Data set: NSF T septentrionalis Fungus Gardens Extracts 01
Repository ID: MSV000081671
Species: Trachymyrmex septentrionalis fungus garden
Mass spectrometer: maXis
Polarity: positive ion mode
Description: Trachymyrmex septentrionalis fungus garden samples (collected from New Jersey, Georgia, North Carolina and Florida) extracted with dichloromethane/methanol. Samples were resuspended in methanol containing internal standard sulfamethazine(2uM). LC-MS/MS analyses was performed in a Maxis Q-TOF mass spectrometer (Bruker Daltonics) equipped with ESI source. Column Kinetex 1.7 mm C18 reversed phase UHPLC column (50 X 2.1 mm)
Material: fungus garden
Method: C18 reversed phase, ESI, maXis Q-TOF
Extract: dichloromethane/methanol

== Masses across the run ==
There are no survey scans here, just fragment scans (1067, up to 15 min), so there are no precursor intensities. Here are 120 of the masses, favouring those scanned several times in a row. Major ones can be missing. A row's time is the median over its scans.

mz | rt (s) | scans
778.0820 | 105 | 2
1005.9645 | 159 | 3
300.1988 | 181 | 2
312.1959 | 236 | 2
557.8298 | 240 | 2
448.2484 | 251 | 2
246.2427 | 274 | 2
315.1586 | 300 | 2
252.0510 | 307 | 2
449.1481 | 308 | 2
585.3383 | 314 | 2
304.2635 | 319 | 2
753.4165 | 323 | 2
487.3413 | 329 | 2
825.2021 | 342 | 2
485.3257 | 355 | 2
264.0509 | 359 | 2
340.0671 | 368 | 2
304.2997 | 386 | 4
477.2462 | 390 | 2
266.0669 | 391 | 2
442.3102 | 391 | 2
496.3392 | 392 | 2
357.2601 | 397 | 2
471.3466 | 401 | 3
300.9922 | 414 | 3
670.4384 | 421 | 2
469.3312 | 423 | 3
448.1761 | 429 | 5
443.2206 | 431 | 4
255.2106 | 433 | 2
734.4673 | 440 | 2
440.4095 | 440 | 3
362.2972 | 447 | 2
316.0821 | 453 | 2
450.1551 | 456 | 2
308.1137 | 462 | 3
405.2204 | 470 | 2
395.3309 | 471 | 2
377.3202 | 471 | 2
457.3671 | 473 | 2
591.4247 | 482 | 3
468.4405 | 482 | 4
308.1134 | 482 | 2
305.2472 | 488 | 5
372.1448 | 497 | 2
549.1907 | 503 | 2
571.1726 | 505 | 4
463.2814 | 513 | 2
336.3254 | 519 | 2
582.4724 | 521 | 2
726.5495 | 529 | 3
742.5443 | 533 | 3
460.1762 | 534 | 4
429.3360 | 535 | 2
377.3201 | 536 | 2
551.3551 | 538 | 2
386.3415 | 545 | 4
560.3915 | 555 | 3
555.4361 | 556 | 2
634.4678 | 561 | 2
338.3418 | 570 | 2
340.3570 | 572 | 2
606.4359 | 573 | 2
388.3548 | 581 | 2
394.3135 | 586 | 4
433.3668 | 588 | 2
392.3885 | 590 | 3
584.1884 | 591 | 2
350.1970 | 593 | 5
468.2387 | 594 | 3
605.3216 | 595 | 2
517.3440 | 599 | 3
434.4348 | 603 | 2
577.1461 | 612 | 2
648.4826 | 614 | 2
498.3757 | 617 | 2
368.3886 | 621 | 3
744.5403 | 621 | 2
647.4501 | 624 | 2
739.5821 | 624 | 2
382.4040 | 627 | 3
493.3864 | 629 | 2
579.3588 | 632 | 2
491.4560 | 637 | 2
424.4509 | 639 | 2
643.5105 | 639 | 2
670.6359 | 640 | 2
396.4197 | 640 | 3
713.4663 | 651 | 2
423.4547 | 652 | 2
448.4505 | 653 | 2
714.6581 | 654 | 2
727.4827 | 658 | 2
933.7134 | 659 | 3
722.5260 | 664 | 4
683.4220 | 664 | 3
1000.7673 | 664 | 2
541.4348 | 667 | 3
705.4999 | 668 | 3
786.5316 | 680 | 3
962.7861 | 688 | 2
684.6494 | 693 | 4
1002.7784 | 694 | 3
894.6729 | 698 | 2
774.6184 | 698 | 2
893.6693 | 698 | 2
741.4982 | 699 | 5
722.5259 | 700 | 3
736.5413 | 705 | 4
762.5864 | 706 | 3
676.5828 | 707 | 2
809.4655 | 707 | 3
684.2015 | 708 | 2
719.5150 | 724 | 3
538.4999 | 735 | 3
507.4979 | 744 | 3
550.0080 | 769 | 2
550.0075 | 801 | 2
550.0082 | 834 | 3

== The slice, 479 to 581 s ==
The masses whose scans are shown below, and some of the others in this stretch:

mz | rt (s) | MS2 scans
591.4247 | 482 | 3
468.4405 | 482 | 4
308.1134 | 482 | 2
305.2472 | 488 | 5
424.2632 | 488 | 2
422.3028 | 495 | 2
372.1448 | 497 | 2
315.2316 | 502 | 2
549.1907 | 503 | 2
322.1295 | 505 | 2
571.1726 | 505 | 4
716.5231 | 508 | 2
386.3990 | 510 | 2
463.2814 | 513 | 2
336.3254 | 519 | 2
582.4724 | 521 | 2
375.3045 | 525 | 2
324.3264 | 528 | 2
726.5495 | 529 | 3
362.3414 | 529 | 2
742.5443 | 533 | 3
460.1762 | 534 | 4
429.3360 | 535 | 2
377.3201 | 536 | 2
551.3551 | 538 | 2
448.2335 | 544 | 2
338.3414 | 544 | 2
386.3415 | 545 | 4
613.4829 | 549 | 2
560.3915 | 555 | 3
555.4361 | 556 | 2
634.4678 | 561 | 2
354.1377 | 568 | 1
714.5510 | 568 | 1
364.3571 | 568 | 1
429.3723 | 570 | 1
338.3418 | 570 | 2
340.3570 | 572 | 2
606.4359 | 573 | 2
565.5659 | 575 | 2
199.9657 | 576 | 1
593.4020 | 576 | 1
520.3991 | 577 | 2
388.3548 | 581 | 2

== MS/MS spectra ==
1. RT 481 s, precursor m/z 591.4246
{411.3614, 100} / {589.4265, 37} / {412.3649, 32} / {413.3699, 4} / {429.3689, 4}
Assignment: Likely formula C35H58O7 ([M+H]+, ion C35H59O7+).
Ranked candidates for C35H58O7 [M+H]+:
- CCC(CCC(C)C1CCC2C3C(=O)C=C4CC(OC5OC(CO)C(O)C(O)C5O)CCC4(C)C3CCC12C)C(C)C 0.47
- other 0.53

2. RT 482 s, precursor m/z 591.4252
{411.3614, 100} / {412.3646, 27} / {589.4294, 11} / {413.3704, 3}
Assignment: Likely formula C35H58O7 ([M+H]+, ion C35H59O7+).
Ranked candidates for C35H58O7 [M+H]+:
- CCC(CCC(C)C1CCC2C3C(=O)C=C4CC(OC5OC(CO)C(O)C(O)C5O)CCC4(C)C3CCC12C)C(C)C 0.47
- other 0.53

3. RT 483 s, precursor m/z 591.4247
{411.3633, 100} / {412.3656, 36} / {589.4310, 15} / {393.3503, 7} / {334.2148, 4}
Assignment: Assigned ions: 411.3633 C29H47O+, 393.3503 C29H45+. Likely formula C35H58O7 ([M+H]+, ion C35H59O7+).
Ranked candidates for C35H58O7 [M+H]+:
- CCC(CCC(C)C1CCC2C3C(=O)C=C4CC(OC5OC(CO)C(O)C(O)C5O)CCC4(C)C3CCC12C)C(C)C 0.47
- other 0.53

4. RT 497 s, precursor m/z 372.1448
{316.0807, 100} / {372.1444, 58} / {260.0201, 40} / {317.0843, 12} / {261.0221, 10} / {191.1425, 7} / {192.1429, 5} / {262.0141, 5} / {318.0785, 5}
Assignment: Assigned ions: 316.0807 C17H18NOS2+, 260.0201 C13H10NOS2+, 191.1425 C13H19O+. Likely formula C21H25NOS2 ([M+H]+, ion C21H26NOS2+). Likely class: Benzothiazoles.
Ranked candidates for C21H25NOS2 [M+H]+:
- CC(C)(C)c1cc(Sc2nc3ccccc3s2)cc(C(C)(C)C)c1O (in silico) 0.19
- CC(C)(C)c1cc(Sc2nc3ccccc3s2)c(O)c(C(C)(C)C)c1 (in silico) 0.04
- other 0.77

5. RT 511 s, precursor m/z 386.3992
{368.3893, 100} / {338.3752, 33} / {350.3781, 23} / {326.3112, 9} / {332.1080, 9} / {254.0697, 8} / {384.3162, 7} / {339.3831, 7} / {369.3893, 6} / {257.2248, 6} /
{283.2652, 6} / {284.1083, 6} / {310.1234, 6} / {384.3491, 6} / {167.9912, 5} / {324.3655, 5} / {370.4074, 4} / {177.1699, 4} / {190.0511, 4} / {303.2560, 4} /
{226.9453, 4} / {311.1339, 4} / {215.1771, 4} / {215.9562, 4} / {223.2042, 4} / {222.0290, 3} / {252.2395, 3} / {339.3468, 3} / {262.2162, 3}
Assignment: Peaks explained: 368.3893 C24H50NO+, 350.3781 C24H48N+. Composition C24H52NO2+; not identified further.

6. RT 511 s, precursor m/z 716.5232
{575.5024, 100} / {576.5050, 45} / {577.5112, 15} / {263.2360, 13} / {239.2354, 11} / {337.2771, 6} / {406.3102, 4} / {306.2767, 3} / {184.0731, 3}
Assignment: Assigned product ions: 575.5024 C37H67O4+, 263.2360 C18H31O+. phosphatidylethanolamine; PE 34:2; C39H74NO8P; [M+H]+.

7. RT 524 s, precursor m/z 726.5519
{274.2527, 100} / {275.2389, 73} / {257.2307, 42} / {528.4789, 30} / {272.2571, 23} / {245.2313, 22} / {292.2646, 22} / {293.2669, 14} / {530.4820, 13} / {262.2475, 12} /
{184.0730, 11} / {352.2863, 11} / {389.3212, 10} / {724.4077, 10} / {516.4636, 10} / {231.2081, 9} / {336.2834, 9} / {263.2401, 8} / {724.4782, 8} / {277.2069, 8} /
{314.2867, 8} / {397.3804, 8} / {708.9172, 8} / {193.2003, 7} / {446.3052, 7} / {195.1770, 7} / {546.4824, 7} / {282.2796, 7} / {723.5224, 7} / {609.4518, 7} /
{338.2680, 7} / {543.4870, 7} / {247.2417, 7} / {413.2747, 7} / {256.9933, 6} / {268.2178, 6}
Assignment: Fragment formulas: 528.4789 C35H62NO2+, 274.2527 C19H32N+. Composition C41H76NO9+; not identified further.

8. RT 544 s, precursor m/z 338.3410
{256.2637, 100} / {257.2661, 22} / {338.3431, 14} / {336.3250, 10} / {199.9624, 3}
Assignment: Likely formula C22H43NO ([M+H]+, ion C22H44NO+).
Ranked candidates for C22H43NO [M+H]+:
- N-cyclohexylhexadecanamide, CCCCCCCCCCCCCCCC(=O)NC1CCCCC1 0.34
- other 0.66

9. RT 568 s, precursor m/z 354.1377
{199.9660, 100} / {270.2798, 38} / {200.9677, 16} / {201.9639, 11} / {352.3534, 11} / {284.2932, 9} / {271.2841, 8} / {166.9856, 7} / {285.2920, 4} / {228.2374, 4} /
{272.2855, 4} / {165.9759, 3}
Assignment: Best ion formula, uncertain: C18H28NS3+.

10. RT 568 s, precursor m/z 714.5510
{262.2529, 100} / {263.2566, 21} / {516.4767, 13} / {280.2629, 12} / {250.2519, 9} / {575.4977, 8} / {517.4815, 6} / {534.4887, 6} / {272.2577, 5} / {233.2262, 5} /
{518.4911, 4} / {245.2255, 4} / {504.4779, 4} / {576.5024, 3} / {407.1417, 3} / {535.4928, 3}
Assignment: Peaks explained: 516.4767 C34H62NO2+, 280.2629 C18H34NO+, 262.2529 C18H32N+. Tentatively the lipid HexCer 34:2;O3 (C40H75NO9, [M+H]+).

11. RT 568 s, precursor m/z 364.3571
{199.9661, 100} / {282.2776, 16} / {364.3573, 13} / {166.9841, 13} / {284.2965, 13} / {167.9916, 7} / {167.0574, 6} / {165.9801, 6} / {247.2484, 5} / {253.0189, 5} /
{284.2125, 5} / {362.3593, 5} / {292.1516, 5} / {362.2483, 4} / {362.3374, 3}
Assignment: Best ion formula, uncertain: C24H46NO+. This scan alone may not settle the call. Much of the strong signal is not assigned to this ion.

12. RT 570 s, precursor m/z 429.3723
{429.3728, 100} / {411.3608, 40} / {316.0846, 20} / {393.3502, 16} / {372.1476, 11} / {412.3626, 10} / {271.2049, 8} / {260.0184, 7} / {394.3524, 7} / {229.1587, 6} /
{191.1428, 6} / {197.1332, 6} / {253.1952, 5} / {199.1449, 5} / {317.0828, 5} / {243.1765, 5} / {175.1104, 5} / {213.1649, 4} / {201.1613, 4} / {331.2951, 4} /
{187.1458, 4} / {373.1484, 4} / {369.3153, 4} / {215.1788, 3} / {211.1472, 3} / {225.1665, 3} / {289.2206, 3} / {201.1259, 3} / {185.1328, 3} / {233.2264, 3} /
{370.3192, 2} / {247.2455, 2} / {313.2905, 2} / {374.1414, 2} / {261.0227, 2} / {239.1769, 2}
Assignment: Mass differences fit H2O to 411.3608, 2 H2O to 393.3502. Fragment formulas: 411.3608 C29H47O+, 393.3502 C29H45+. Likely formula C29H48O2 ([M+H]+, ion C29H49O2+).

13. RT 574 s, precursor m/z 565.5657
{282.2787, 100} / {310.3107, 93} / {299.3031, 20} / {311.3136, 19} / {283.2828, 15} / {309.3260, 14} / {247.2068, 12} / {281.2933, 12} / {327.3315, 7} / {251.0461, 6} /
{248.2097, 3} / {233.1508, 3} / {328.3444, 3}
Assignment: Likely N-[2-(hexadecanoylamino)ethyl]octadecanamide, CCCCCCCCCCCCCCCCCC(=O)NCCNC(=O)CCCCCCCCCCCCCCC or a close isomer (C36H72N2O2, [M+H]+). Likely class: Fatty Acyls. This scan alone may not settle the call.

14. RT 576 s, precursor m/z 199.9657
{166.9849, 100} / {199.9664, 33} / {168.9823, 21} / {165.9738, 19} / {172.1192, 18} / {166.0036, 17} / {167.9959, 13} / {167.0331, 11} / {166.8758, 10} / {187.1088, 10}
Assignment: Reads as inorganic or metal-containing ion.

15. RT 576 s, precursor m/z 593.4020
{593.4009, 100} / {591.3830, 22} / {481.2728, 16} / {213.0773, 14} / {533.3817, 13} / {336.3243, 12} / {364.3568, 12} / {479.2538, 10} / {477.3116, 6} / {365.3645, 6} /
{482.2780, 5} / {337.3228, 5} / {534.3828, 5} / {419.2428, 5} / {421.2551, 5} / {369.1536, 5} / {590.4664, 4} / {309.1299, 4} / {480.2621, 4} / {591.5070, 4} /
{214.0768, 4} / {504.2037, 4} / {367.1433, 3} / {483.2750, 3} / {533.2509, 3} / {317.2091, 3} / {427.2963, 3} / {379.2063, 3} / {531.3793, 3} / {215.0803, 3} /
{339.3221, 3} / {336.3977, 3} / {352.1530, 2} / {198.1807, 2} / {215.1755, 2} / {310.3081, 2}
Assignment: Mass differences fit C2H4O2 to 533.3817. Best ion formula, uncertain: C32H58NaO8+. This scan alone may not settle the call.

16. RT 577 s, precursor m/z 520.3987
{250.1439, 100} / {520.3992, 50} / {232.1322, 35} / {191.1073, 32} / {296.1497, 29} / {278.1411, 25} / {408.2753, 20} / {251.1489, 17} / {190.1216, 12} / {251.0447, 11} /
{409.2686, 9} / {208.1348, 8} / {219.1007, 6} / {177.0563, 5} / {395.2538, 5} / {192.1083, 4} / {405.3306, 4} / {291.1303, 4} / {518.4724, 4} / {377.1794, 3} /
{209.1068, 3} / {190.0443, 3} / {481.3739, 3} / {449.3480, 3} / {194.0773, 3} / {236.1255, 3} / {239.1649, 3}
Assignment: Best ion formula, uncertain: C31H54NO5+. This scan alone may not settle the call.

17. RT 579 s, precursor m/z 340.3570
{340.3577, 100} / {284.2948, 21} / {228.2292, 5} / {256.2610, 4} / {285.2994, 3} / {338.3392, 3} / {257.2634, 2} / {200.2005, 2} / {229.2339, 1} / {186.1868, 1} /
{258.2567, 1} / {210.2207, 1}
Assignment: Mass differences fit C4H8 to 284.2948. Composition C22H46NO+; not identified further. This scan alone may not settle the call.

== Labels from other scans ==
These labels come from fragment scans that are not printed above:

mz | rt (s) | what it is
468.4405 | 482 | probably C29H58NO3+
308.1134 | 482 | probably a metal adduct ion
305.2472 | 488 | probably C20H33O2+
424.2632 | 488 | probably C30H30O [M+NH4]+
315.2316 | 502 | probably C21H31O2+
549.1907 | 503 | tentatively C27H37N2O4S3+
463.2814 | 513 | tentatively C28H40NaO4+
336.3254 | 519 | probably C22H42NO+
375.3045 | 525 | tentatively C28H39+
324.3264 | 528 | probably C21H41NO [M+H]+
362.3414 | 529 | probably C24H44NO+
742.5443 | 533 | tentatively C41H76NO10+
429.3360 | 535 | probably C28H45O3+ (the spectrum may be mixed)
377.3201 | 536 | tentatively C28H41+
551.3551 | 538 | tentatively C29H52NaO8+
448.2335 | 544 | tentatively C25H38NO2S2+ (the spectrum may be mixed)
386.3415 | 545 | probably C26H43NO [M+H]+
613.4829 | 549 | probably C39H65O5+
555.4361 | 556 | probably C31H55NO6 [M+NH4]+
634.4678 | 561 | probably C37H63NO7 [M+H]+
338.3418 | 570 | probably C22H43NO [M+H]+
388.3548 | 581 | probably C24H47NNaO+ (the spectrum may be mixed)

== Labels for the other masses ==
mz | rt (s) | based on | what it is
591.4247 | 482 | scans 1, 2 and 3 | probably C35H58O7 [M+H]+
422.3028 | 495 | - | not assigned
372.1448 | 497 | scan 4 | probably C21H25NOS2 [M+H]+
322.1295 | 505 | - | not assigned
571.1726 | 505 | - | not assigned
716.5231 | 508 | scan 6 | PE 34:2, C39H74NO8P [M+H]+
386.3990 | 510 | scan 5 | C24H52NO2+
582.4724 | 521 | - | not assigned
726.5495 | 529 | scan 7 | C41H76NO9+
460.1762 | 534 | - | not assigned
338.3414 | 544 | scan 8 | probably C22H43NO [M+H]+
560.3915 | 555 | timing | probably [M+Na]+ of the molecule that gives 555.4361 (C31H55NO6)
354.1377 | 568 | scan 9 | tentatively C18H28NS3+
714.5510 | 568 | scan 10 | tentatively HexCer 34:2;O3, C40H75NO9 [M+H]+
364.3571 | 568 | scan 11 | tentatively C24H46NO+ (the spectrum may be mixed)
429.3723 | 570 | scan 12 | probably C29H48O2 [M+H]+
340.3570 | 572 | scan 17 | probably C22H46NO+
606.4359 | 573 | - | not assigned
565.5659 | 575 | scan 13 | likely N-[2-(hexadecanoylamino)ethyl]octadecanamide or an isomer, C36H72N2O2 [M+H]+, usually a lab contaminant
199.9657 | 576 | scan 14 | probably an inorganic or metal-containing ion
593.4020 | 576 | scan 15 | tentatively C32H58NaO8+
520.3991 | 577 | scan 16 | tentatively C31H54NO5+

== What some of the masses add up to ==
- At 556 s, 2 masses probably come from one molecule, C31H55NO6: 555.4361 [M+NH4]+ and 560.3915 [M+Na]+.